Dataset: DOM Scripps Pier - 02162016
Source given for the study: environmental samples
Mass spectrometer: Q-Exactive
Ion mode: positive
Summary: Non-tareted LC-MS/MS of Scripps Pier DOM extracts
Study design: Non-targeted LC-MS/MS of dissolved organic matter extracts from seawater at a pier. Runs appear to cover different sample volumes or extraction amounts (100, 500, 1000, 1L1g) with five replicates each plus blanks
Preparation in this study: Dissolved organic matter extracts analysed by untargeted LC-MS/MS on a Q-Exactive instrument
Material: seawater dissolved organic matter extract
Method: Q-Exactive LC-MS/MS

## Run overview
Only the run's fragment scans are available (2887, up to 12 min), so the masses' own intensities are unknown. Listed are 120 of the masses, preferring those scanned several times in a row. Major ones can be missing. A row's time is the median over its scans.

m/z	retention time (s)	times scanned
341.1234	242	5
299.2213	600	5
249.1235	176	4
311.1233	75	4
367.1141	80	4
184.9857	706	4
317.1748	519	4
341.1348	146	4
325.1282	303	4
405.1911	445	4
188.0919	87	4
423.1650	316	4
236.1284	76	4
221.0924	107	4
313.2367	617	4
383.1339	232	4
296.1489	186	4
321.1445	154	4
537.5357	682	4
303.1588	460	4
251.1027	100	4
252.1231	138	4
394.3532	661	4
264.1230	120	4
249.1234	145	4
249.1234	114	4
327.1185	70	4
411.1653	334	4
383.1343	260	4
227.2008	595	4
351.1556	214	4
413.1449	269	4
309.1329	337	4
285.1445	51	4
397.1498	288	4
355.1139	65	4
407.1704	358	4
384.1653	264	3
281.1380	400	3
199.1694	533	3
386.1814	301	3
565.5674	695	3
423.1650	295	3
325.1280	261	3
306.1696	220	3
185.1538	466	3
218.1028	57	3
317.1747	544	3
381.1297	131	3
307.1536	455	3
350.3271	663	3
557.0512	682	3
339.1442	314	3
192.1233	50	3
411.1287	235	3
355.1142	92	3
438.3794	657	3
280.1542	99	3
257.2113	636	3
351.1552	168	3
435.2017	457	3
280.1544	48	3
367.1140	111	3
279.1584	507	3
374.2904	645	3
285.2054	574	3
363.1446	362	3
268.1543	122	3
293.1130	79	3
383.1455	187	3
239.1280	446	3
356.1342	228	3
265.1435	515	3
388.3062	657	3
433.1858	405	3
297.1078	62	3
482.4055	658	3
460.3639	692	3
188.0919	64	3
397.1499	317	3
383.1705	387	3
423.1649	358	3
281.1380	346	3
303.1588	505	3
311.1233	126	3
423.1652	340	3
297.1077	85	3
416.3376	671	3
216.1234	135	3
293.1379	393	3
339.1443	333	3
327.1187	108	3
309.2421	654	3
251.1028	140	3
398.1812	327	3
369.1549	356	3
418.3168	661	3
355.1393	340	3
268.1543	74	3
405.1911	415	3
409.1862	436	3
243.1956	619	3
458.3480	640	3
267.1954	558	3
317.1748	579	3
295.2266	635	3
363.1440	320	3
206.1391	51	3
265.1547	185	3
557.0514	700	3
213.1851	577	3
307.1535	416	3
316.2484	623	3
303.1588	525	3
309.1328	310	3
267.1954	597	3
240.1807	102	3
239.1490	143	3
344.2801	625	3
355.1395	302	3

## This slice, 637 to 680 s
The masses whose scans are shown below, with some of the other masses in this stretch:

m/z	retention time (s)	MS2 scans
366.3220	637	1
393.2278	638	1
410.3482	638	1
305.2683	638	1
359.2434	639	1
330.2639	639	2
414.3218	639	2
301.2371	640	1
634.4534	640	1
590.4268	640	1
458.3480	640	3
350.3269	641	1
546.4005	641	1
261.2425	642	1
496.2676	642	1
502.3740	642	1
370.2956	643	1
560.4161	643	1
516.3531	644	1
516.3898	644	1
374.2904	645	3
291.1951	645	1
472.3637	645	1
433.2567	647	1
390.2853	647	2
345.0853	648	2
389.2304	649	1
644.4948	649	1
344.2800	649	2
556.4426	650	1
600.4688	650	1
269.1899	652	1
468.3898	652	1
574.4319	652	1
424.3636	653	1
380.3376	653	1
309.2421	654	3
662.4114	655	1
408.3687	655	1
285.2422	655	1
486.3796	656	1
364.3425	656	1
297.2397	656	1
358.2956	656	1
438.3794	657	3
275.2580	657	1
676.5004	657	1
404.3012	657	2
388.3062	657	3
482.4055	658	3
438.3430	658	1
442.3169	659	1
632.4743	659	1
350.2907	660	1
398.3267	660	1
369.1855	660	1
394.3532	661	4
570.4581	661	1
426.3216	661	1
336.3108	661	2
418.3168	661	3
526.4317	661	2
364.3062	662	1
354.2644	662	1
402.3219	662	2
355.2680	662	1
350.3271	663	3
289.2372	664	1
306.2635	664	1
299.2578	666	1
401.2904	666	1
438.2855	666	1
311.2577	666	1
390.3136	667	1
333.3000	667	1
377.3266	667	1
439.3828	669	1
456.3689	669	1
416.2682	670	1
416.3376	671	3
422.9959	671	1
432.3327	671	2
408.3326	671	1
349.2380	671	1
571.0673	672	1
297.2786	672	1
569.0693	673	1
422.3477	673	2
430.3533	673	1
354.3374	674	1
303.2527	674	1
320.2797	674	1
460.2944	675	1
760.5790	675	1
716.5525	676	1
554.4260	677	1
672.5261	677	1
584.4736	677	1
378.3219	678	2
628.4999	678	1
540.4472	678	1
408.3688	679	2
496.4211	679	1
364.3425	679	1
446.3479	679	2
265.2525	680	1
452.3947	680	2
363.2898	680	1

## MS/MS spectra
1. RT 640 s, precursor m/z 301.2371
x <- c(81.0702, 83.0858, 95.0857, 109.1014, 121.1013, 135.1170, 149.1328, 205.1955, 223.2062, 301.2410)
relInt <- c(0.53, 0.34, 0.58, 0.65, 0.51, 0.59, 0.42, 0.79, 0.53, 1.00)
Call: By mass alone: 109.1014 C8H13+, 95.0857 C7H11+, 83.0858 C6H11+, 81.0702 C6H9+. Ranked ion formulas (unconfirmed): C17H33O4+ 0.87. The first would be C17H32O4 as [M+H]+.

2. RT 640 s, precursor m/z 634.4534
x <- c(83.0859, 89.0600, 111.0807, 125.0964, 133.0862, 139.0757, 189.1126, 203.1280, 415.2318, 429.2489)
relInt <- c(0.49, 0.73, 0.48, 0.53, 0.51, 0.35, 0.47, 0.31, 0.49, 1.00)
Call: Composition C33H64NO10+; not identified further. Confidence 1.00.

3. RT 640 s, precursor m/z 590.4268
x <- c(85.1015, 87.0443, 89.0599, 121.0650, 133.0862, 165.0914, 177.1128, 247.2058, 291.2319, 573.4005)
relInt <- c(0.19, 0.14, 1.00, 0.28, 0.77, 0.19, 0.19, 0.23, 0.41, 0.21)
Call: Precursor loses NH3 to 573.4005. [M+NH4]+ of C31H56O9; a weak lead is CCCCCCCCCc1ccc(OCCOCCOCCOCCOCCOCCOCCOCCO)cc1 or something close to it. Confidence 0.52. Class: Phenol ethers.
Chance of each structure for C31H56O9 [M+NH4]+:
CCCCCCCCCc1ccc(OCCOCCOCCOCCOCCOCCOCCOCCO)cc1 (0.30)
CCCCCCC(C)(C)c1ccc(OCCOCCOCCOCCOCCOCCOCCOCCO)cc1 (0.20)
none of these (0.50)

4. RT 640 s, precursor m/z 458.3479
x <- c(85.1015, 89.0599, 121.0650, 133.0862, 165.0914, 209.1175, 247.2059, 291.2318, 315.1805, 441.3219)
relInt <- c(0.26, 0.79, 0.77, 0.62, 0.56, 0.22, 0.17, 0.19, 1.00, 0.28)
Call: Precursor loses NH3 to 441.3219. Assigned ions: 441.3219 C25H45O6+, 315.1805 C16H27O6+, 209.1175 C12H17O3+, 165.0914 C10H13O2+, 121.0650 C8H9O+, 85.1015 C6H13+. Likely formula C25H44O6 ([M+NH4]+, ion C25H48NO6+). Confidence 1.00. Class: Benzene and substituted derivatives.
Chance of each structure for C25H44O6 [M+NH4]+:
CCCCCCC(C)(C)c1ccc(OCCOCCOCCOCCOCCO)cc1 (0.28)
CCCCCCCCCc1ccc(OCCOCCOCCOCCOCCO)cc1 (0.14)
none of these (0.58)

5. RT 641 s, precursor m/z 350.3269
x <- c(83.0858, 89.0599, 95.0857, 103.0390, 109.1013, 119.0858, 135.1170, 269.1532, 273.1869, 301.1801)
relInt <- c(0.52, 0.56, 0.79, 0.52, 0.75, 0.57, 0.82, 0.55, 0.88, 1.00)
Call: Likely formula C19H40O4 ([M+NH4]+, ion C19H44NO4+). Confidence 0.88. Class: Organooxygen compounds. A better scan would help confirm this.
Chance of each structure for C19H40O4 [M+NH4]+:
2-[2-(2-tridecoxyethoxy)ethoxy]ethanol, CCCCCCCCCCCCCOCCOCCOCCO (0.46)
none of these (0.54)

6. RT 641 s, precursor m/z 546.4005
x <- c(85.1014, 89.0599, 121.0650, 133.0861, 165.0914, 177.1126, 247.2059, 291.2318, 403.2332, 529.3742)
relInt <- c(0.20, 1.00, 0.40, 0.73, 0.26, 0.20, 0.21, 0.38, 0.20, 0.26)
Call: Precursor loses NH3 to 529.3742. [M+NH4]+ of C29H52O8; a weak lead is CCCCCCCCCc1ccc(OCCOCCOCCOCCOCCOCCOCCO)cc1 or something close to it. Confidence 0.52. Class: Benzene and substituted derivatives.
Chance of each structure for C29H52O8 [M+NH4]+:
CCCCCCCCCc1ccc(OCCOCCOCCOCCOCCOCCOCCO)cc1 (0.22)
CCCCCCC(C)(C)c1ccc(OCCOCCOCCOCCOCCOCCOCCO)cc1 (0.18)
none of these (0.60)

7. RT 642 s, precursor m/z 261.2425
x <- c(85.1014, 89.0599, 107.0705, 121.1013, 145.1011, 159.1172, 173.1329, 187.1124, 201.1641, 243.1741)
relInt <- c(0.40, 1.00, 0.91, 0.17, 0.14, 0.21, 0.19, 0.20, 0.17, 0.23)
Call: Peaks explained: 107.0705 C4H11O3+, 85.1014 C6H13+. [M+H]+ of C15H32O3; a weak lead is 2-(2-undecoxyethoxy)ethanol, CCCCCCCCCCCOCCOCCO or something close to it. Confidence 0.50.
Chance of each structure for C15H32O3 [M+H]+:
2-(2-undecoxyethoxy)ethanol, CCCCCCCCCCCOCCOCCO (0.24)
none of these (0.76)

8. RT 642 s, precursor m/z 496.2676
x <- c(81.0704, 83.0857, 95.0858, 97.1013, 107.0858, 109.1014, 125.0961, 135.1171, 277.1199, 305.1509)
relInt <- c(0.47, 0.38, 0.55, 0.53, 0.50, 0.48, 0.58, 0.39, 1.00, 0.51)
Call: Likely formula C23H39ClO8 ([M+NH4]+, ion C23H43ClNO8+). A better scan would help confirm this. Confidence 0.73.

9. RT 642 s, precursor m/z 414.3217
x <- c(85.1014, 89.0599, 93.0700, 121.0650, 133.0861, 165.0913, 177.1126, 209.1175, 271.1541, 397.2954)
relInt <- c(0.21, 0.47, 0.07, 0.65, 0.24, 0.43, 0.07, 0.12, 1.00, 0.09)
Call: Likely formula C23H40O5 ([M+NH4]+, ion C23H44NO5+). Confidence 1.00.

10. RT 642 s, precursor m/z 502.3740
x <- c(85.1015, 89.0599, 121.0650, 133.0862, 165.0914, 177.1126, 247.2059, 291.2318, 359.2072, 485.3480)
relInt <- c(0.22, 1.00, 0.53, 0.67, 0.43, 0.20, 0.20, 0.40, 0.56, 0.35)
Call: Precursor loses NH3 to 485.3480. Likely formula C27H48O7 ([M+NH4]+, ion C27H52NO7+). Confidence 1.00. Class: Benzene and substituted derivatives.
Chance of each structure for C27H48O7 [M+NH4]+:
CCCCCCC(C)(C)c1ccc(OCCOCCOCCOCCOCCOCCO)cc1 (0.21)
CCCCCCCCCc1ccc(OCCOCCOCCOCCOCCOCCO)cc1 (0.14)
none of these (0.65)

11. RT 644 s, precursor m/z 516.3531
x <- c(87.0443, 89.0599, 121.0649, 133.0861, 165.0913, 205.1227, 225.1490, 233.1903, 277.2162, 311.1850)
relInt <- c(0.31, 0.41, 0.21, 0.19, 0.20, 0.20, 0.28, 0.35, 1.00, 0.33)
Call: Ranked ion formulas (unconfirmed): C27H50NO8+ 0.73. Assuming C27H50NO8+: fragments: 277.2162 C18H29O2+, 233.1903 C16H25O+.

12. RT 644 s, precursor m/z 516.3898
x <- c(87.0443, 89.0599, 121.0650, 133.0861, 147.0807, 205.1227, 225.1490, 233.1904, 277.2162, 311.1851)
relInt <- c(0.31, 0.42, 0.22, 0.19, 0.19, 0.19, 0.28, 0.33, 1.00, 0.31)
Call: Likely formula C28H50O7 ([M+NH4]+, ion C28H54NO7+). Confidence 0.88.
Chance of each structure for C28H50O7 [M+NH4]+:
CCOCCOCCOCCOCCOCCOCCOc1ccc(C(C)(C)CC(C)(C)C)cc1 (in silico) (0.07)
CCCCCCCCCCc1ccc(OCCOCCOCCOCCOCCOCCO)cc1 (0.04)
none of these (0.89)

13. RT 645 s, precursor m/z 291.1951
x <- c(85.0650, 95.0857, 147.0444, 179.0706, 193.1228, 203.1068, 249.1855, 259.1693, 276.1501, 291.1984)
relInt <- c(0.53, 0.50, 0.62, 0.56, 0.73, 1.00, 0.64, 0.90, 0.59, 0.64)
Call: Precursor loses CH4O to 259.1693, C2H2O to 249.1855. [M+H]+ of C18H26O3; a weak lead is COC(=O)C=Cc1cc(C(C)(C)C)c(O)c(C(C)(C)C)c1 or something close to it. Confidence 0.50.
Chance of each structure for C18H26O3 [M+H]+:
COC(=O)C=Cc1cc(C(C)(C)C)c(O)c(C(C)(C)C)c1 (0.27)
COC(=O)C=Cc1cc(C(C)(C)C)cc(C(C)(C)C)c1O (0.03)
none of these (0.70)

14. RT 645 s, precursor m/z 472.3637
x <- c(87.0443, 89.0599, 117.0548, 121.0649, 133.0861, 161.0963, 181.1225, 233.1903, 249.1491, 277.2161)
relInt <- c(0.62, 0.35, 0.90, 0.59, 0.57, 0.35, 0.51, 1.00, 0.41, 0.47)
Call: Fragments: 233.1903 C16H25O+, 117.0548 C5H9O3+, 87.0443 C4H7O2+. [M+NH4]+ of C26H46O6; a weak lead is CCOCCOCCOCCOCCOCCOc1ccc(C(C)(C)CC(C)(C)C)cc1 or something close to it. Confidence 0.51.
Chance of each structure for C26H46O6 [M+NH4]+:
CCOCCOCCOCCOCCOCCOc1ccc(C(C)(C)CC(C)(C)C)cc1 (0.18)
CCC(C)(C)c1ccc(OCCOCCOCCOCCOCCO)c(C(C)(C)CC)c1 (0.11)
none of these (0.71)

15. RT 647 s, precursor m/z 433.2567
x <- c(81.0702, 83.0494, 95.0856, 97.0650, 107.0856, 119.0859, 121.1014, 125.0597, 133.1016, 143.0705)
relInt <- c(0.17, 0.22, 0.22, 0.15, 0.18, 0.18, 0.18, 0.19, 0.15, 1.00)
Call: Likely formula C23H38O6 ([M+Na]+, ion C23H38NaO6+). This ion alone may not settle the call. Confidence 0.71.

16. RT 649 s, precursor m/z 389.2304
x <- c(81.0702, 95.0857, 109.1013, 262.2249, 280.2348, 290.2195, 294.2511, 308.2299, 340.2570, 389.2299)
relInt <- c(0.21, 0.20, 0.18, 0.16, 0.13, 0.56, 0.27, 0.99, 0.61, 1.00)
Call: Tentative composition C21H34NaO5+. This ion alone may not settle the call.

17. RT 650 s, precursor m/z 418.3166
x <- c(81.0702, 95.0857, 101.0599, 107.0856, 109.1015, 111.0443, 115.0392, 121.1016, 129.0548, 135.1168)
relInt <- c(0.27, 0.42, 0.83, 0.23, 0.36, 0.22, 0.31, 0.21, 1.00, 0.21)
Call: Likely formula C22H40O6 ([M+NH4]+, ion C22H44NO6+). Confidence 0.94.

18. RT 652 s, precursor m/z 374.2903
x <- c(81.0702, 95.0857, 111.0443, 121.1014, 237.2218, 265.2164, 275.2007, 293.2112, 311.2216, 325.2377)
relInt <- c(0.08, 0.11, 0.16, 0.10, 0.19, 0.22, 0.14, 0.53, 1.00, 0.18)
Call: Composition C20H40NO5+; not identified further. Confidence 1.00.

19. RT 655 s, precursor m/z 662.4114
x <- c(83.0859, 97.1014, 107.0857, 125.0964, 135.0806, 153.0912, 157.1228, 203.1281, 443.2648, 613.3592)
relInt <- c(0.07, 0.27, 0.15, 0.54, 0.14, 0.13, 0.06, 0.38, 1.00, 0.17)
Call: Likely formula C33H56O12 ([M+NH4]+, ion C33H60NO12+). Confidence 0.99.
Chance of each structure for C33H56O12 [M+NH4]+:
COC(=O)CCCCCCCC(=O)OCC(COC(=O)CCCCCCCC(=O)OC)OC(=O)CCCCCCCC(=O)OC (in silico) (0.17)
none of these (0.83)

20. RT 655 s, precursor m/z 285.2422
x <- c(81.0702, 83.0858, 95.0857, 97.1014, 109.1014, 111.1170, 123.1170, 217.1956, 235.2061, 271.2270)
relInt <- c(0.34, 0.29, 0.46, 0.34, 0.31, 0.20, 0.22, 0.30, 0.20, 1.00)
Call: Likely formula C17H32O3 ([M+H]+, ion C17H33O3+). Confidence 0.90.
Chance of each structure for C17H32O3 [M+H]+:
methyl 12-oxohexadecanoate, CCCCC(=O)CCCCCCCCCCC(=O)OC (0.10)
methyl 11-oxohexadecanoate, CCCCCC(=O)CCCCCCCCCC(=O)OC (0.03)
none of these (0.87)

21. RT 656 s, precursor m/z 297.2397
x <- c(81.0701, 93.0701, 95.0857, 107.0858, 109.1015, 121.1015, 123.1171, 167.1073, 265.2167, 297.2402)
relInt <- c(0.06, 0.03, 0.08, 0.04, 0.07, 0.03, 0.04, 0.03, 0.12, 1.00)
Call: Likely formula C16H34O3 ([M+Na]+, ion C16H34NaO3+). This ion alone may not settle the call. Confidence 0.83.

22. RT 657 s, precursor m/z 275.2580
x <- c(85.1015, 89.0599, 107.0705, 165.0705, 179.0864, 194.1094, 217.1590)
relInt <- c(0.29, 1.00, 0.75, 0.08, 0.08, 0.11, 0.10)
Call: Elutes with scan 21, and together they fit one molecule, C16H34O3, as [M+Na]+ there and [M+H]+ here. [M+H]+ of C16H34O3; a weak lead is 2-(2-dodecoxyethoxy)ethanol, CCCCCCCCCCCCOCCOCCO or something close to it. Confidence 0.57. Class: Organooxygen compounds.

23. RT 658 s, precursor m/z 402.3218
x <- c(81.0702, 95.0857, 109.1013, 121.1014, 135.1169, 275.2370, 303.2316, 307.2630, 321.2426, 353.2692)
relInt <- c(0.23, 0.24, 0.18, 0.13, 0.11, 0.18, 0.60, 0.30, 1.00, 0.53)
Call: Composition C22H44NO5+; not identified further. Confidence 1.00.

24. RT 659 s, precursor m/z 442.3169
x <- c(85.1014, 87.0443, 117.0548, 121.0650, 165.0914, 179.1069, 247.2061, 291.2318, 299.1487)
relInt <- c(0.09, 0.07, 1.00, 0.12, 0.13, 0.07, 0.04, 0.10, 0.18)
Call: Assigned product ions: 299.1487 C15H23O6+, 291.2318 C19H31O2+, 165.0914 C10H13O2+, 121.0650 C8H9O+, 117.0548 C5H9O3+, 85.1014 C6H13+. Likely formula C24H40O6 ([M+NH4]+, ion C24H44NO6+). Confidence 0.98. Class: Phenol ethers.
Chance of each structure for C24H40O6 [M+NH4]+:
CCCCCCCCCc1ccc(OCCOCCOCCOCC(=O)OC)cc1 (0.43)
CCCCCCC(C)(C)c1ccc(OCCOCCOCCOCC(=O)OC)cc1 (in silico) (0.04)
none of these (0.53)

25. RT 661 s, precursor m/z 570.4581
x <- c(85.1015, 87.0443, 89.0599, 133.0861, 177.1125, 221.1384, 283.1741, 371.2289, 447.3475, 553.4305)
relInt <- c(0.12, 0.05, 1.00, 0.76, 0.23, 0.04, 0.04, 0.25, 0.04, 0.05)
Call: Peaks explained: 133.0861 C6H13O3+, 89.0599 C4H9O2+. Likely formula C29H60O9 ([M+NH4]+, ion C29H64NO9+). Confidence 0.93. Class: Organooxygen compounds.
Chance of each structure for C29H60O9 [M+NH4]+:
CCCCCCCCCCCC(C)OCCOCCOCCOCCOCCOCCOCCOCCO (0.26)
CCCCCCCCCCCCCOCCOCCOCCOCCOCCOCCOCCOCCO (0.14)
CCCCCCCCCCC(CC)OCCOCCOCCOCCOCCOCCOCCOCCO (in silico) (0.04)
CCCCCCC(CCCCCC)OCCOCCOCCOCCOCCOCCOCCOCCO (in silico) (0.03)
none of these (0.53)

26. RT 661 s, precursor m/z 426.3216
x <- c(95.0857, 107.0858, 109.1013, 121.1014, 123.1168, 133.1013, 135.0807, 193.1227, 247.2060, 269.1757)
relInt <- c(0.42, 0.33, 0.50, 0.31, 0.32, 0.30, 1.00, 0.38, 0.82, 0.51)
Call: Composition C24H44NO5+; not identified further. Confidence 0.92.

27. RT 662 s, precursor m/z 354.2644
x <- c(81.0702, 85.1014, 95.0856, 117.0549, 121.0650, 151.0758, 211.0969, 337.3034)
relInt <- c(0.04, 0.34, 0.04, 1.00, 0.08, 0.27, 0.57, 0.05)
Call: Composition C20H36NO4+; not identified further. Confidence 1.00.

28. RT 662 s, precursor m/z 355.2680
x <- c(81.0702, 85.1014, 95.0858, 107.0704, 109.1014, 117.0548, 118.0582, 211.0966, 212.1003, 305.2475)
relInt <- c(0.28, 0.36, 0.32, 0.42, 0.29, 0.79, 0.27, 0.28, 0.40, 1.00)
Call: Composition C20H36NO4+; not identified further. What was isolated is the M+1 isotope of that ion. Confidence 0.90.

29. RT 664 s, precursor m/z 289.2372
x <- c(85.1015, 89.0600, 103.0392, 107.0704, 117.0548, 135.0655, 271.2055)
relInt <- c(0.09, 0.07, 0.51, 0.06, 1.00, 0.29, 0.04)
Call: Likely formula C16H32O4 ([M+H]+, ion C16H33O4+). Confidence 0.95.

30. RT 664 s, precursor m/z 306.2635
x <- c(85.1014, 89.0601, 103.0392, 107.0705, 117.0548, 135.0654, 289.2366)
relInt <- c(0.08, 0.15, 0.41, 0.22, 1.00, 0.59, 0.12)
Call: Comes out with scan 29, and the two masses fit one molecule, C16H32O4, as [M+H]+ there and [M+NH4]+ here. That would make the ion C16H36NO4+.

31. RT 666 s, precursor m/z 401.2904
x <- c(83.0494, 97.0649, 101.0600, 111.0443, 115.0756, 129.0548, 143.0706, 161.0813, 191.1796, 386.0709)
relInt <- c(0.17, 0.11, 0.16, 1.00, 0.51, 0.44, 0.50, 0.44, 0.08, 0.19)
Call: This mass peaks at the same time as that of scan 17, and the two masses fit one molecule, C22H40O6, as [M+NH4]+ there and [M+H]+ here. The ion is then C22H41O6+.

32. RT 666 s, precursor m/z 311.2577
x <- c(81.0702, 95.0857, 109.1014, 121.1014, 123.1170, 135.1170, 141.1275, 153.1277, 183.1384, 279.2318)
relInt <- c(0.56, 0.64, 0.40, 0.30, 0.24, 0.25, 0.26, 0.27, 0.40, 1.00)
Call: Composition C19H35O3+; not identified further. Possibly formed in the source. Confidence 1.00.

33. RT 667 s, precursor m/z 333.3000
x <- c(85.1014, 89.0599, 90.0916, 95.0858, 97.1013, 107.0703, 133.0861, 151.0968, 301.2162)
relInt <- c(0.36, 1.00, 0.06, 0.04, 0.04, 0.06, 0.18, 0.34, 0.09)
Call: Assigned ions: 151.0968 C6H15O4+, 107.0703 C4H11O3+, 97.1013 C7H13+, 95.0858 C7H11+, 85.1014 C6H13+. Composition C19H41O4+; not identified further. Confidence 1.00. Class: Organooxygen compounds.

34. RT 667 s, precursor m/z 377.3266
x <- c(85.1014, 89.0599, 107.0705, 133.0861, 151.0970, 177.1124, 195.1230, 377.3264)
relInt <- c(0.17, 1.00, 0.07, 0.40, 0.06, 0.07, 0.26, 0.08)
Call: Composition C21H45O5+; not identified further. Confidence 1.00. Class: Organooxygen compounds.

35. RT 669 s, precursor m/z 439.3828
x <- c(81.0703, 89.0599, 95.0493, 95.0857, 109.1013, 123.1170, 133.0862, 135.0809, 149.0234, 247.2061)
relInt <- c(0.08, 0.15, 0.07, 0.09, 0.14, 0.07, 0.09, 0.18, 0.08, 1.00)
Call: By mass alone: 135.0809 C9H11O+, 133.0862 C6H13O3+, 109.1013 C8H13+, 95.0857 C7H11+, 89.0599 C4H9O2+.

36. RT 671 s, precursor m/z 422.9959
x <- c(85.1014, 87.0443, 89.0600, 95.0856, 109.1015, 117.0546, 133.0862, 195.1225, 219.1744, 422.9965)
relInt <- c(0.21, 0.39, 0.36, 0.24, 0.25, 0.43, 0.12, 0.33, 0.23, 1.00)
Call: By mass alone: 117.0546 C5H9O3+, 109.1015 C8H13+, 95.0856 C7H11+, 89.0600 C4H9O2+, 87.0443 C4H7O2+. Commonly read as 89.0600 (polyethylene glycol unit), though other structures fit.

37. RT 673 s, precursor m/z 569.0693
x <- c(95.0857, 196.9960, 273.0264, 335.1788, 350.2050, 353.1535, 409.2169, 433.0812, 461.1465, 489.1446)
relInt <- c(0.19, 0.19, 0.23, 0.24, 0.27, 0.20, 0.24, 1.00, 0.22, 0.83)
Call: By mass alone: 95.0857 C7H11+.

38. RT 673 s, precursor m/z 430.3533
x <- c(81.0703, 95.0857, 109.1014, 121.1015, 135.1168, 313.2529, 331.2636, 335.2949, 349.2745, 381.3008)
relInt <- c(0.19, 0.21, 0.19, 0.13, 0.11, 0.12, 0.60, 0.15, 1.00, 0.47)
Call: Composition C24H48NO5+; not identified further. Confidence 1.00.

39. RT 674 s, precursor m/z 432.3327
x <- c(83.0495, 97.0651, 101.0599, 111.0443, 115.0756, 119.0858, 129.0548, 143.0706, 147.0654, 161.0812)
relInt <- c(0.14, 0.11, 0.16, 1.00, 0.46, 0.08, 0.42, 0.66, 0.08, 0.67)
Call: Composition C23H46NO6+; not identified further. Confidence 1.00. Class: Fatty Acyls.

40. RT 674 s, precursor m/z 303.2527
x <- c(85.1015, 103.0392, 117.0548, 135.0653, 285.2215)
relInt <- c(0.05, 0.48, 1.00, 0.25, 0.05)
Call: Fragments: 135.0653 C5H11O4+, 117.0548 C5H9O3+, 103.0392 C4H7O3+. Likely formula C17H34O4 ([M+H]+, ion C17H35O4+). Confidence 0.98.

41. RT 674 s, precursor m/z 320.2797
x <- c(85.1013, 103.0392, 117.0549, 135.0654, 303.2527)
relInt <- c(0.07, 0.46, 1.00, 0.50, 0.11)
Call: Comes out with scan 40, and the two masses fit one molecule, C17H34O4, as [M+H]+ there and [M+NH4]+ here. Precursor loses NH3 to 303.2527. Assigned product ions: 135.0654 C5H11O4+, 117.0549 C5H9O3+. [M+NH4]+ of C17H34O4; a weak lead is methyl 2-(2-dodecoxyethoxy)acetate, CCCCCCCCCCCCOCCOCC(=O)OC or something close to it. Confidence 0.50.
Chance of each structure for C17H34O4 [M+NH4]+:
methyl 2-(2-dodecoxyethoxy)acetate, CCCCCCCCCCCCOCCOCC(=O)OC (0.42)
none of these (0.58)

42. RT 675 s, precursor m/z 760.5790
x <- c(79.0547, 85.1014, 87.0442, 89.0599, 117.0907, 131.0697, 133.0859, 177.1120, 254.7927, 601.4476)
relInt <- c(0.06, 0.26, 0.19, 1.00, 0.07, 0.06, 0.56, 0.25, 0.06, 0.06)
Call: [M+NH4]+ of C38H78O13; a weak lead is CCCCCCCCCCCCCCOCCOCCOCCOCCOCCOCCOCCOCCOCCOCCOCCOCCO or something close to it. Confidence 0.52. Class: Organooxygen compounds.

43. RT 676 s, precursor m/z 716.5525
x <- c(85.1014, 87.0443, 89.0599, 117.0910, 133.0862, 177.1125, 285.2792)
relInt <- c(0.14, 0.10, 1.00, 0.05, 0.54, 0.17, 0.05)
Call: [M+NH4]+ of C36H74O12; a weak lead is CCCCCCCCCCCCCCOCCOCCOCCOCCOCCOCCOCCOCCOCCOCCOCCO or something close to it. Confidence 0.69. Class: Organooxygen compounds.

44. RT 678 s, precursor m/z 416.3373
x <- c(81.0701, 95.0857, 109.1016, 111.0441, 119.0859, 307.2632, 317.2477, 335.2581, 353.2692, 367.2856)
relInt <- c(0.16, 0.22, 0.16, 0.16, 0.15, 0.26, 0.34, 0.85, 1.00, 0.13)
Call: Assigned ions: 353.2692 C21H37O4+, 335.2581 C21H35O3+, 317.2477 C21H33O2+, 307.2632 C20H35O2+, 109.1016 C8H13+, 95.0857 C7H11+. Likely formula C23H42O5 ([M+NH4]+, ion C23H46NO5+). Confidence 0.99.

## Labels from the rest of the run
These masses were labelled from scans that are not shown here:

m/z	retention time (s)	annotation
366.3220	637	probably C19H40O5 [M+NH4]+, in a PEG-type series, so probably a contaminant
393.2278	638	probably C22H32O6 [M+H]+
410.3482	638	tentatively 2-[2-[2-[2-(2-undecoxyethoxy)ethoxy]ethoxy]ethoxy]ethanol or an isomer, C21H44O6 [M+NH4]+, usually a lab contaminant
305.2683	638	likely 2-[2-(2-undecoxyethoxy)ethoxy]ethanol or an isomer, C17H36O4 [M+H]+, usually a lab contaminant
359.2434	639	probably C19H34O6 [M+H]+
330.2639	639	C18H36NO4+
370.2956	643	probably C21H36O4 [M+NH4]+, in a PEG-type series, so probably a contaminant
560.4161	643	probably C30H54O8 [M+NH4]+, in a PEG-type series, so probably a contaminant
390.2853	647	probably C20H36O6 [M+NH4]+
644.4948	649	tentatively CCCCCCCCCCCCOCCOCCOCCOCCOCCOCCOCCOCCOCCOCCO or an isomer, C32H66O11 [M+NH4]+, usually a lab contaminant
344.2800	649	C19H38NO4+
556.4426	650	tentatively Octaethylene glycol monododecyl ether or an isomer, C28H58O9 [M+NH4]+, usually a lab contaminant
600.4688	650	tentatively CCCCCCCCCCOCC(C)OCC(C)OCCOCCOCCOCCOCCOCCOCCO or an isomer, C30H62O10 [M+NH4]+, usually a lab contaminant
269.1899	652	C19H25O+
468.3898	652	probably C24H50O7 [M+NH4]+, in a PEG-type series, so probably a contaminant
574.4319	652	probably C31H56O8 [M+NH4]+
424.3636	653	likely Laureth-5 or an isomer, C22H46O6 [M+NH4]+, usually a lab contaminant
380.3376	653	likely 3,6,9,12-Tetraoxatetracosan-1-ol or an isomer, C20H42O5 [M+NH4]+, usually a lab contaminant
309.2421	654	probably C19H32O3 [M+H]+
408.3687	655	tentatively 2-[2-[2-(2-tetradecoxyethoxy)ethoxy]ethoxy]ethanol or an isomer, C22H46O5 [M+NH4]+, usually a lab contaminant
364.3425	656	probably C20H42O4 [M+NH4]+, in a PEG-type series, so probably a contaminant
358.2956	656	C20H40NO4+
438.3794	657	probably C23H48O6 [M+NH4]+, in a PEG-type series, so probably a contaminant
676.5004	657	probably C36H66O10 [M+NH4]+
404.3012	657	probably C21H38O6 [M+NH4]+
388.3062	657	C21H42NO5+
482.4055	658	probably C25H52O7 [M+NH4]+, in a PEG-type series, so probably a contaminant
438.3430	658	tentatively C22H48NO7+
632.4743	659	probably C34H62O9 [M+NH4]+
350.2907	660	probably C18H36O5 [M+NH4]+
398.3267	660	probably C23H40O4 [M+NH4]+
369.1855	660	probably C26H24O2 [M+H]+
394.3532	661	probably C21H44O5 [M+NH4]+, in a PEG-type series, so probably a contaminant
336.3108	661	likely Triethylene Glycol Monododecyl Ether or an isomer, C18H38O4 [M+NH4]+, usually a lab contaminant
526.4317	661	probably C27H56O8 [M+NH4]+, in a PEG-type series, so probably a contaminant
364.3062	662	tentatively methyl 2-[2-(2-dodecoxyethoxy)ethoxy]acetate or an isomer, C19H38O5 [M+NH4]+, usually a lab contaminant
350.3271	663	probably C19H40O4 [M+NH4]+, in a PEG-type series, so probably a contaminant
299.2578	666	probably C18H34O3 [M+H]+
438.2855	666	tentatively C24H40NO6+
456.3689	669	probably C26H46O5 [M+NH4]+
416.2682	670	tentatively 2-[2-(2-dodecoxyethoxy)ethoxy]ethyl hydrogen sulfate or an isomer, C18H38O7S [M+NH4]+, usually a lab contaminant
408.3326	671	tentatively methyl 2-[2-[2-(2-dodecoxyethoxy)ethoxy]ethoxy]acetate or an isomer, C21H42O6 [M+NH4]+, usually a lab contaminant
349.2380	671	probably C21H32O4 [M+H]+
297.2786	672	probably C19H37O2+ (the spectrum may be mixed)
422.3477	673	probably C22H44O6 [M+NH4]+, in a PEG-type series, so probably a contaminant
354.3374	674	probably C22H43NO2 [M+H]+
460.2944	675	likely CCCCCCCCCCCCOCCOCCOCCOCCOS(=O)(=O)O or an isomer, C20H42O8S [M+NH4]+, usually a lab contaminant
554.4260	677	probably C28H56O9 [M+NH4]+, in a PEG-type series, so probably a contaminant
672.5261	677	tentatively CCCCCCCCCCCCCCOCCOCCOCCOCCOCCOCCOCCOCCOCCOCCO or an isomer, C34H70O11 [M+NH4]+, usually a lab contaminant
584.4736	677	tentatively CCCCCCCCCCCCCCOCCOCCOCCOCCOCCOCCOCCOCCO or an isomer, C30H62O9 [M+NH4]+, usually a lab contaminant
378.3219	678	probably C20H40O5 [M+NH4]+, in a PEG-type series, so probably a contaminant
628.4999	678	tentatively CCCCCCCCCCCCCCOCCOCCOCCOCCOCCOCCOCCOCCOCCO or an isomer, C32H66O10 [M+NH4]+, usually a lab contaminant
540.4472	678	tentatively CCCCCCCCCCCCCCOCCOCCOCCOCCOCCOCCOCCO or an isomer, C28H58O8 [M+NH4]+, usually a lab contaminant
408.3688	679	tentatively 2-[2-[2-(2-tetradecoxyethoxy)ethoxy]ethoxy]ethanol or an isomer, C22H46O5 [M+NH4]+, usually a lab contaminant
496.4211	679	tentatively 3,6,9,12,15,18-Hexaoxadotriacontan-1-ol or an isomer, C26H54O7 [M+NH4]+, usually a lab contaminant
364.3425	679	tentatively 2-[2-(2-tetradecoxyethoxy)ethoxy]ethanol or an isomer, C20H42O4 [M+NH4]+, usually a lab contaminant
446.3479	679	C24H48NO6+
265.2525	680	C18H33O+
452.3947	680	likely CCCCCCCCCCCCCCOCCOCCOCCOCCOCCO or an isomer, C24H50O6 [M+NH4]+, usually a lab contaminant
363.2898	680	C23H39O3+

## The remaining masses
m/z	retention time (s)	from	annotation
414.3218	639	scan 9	probably C23H40O5 [M+NH4]+, in a PEG-type series, so probably a contaminant
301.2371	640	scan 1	not assigned
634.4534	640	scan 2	C33H64NO10+, in a PEG-type series, so probably a contaminant
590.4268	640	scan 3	tentatively CCCCCCCCCc1ccc(OCCOCCOCCOCCOCCOCCOCCOCCO)cc1 or an isomer, C31H56O9 [M+NH4]+, usually a lab contaminant
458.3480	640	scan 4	probably C25H44O6 [M+NH4]+, in a PEG-type series, so probably a contaminant
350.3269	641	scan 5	probably C19H40O4 [M+NH4]+, in a PEG-type series, so probably a contaminant
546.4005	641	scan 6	tentatively CCCCCCCCCc1ccc(OCCOCCOCCOCCOCCOCCOCCO)cc1 or an isomer, C29H52O8 [M+NH4]+, usually a lab contaminant
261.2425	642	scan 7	tentatively 2-(2-undecoxyethoxy)ethanol or an isomer, C15H32O3 [M+H]+, usually a lab contaminant
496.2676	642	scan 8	probably C23H39ClO8 [M+NH4]+
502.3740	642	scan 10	probably C27H48O7 [M+NH4]+, in a PEG-type series, so probably a contaminant
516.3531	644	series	likely an ethoxylated polymer, one of a series with steps of C2H4O
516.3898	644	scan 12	probably C28H50O7 [M+NH4]+, in a PEG-type series, so probably a contaminant
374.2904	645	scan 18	C20H40NO5+
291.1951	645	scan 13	tentatively COC(=O)C=Cc1cc(C(C)(C)C)c(O)c(C(C)(C)C)c1 or an isomer, C18H26O3 [M+H]+, usually a lab contaminant
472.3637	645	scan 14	tentatively CCOCCOCCOCCOCCOCCOc1ccc(C(C)(C)CC(C)(C)C)cc1 or an isomer, C26H46O6 [M+NH4]+, usually a lab contaminant
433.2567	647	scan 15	probably C23H38O6 [M+Na]+
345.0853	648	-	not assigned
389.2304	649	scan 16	tentatively C21H34NaO5+
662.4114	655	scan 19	probably C33H56O12 [M+NH4]+
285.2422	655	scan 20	probably C17H32O3 [M+H]+
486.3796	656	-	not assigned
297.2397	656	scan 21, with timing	probably [M+Na]+ of the molecule that gives 275.2580 (tentatively 2-(2-dodecoxyethoxy)ethanol or an isomer), usually a lab contaminant
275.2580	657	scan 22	tentatively 2-(2-dodecoxyethoxy)ethanol or an isomer, C16H34O3 [M+H]+, usually a lab contaminant
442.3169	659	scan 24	probably C24H40O6 [M+NH4]+
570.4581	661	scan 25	probably C29H60O9 [M+NH4]+, in a PEG-type series, so probably a contaminant
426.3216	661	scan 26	C24H44NO5+
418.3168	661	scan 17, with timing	probably [M+NH4]+ of the molecule that gives 401.2904 (C22H40O6)
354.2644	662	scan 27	C20H36NO4+
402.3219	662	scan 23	C22H44NO5+
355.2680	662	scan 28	perhaps an isotope peak of C20H36NO4+
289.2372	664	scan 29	probably C16H32O4 [M+H]+
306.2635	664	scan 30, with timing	probably [M+NH4]+ of the molecule that gives 289.2372 (C16H32O4)
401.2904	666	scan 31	probably C22H40O6 [M+H]+
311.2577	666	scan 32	C19H35O3+
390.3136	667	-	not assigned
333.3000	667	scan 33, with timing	probably [M+H]+ of the molecule that gives 350.3271 (C19H40O4), in a PEG-type series, so probably a contaminant
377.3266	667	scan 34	C21H45O5+
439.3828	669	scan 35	not assigned
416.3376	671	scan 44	probably C23H42O5 [M+NH4]+
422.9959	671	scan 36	not assigned
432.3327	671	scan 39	C23H46NO6+
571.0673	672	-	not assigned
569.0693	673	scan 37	not assigned
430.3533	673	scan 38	C24H48NO5+
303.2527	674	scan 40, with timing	probably [M+H]+ of the molecule that gives 320.2797 (tentatively methyl 2-(2-dodecoxyethoxy)acetate or an isomer), usually a lab contaminant
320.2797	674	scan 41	tentatively methyl 2-(2-dodecoxyethoxy)acetate or an isomer, C17H34O4 [M+NH4]+, usually a lab contaminant
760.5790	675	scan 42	tentatively CCCCCCCCCCCCCCOCCOCCOCCOCCOCCOCCOCCOCCOCCOCCOCCOCCO or an isomer, C38H78O13 [M+NH4]+, usually a lab contaminant
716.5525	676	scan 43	tentatively CCCCCCCCCCCCCCOCCOCCOCCOCCOCCOCCOCCOCCOCCOCCOCCO or an isomer, C36H74O12 [M+NH4]+, usually a lab contaminant

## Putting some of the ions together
- At 657 s, 2 masses probably come from one molecule, tentatively 2-(2-dodecoxyethoxy)ethanol or an isomer (C16H34O3), usually a lab contaminant: 275.2580 [M+H]+ and 297.2397 [M+Na]+.
- At 663 s, 2 masses probably come from one molecule, C19H40O4, in a PEG-type series, so probably a contaminant: 350.3271 [M+NH4]+ and 333.3000 [M+H]+.
- At 664 s, 2 masses probably come from one molecule, C16H32O4: 289.2372 [M+H]+ and 306.2635 [M+NH4]+.
- At 666 s, 2 masses probably come from one molecule, C22H40O6: 401.2904 [M+H]+ and 418.3168 [M+NH4]+.
- At 674 s, 2 masses probably come from one molecule, tentatively methyl 2-(2-dodecoxyethoxy)acetate or an isomer (C17H34O4), usually a lab contaminant: 320.2797 [M+NH4]+ and 303.2527 [M+H]+.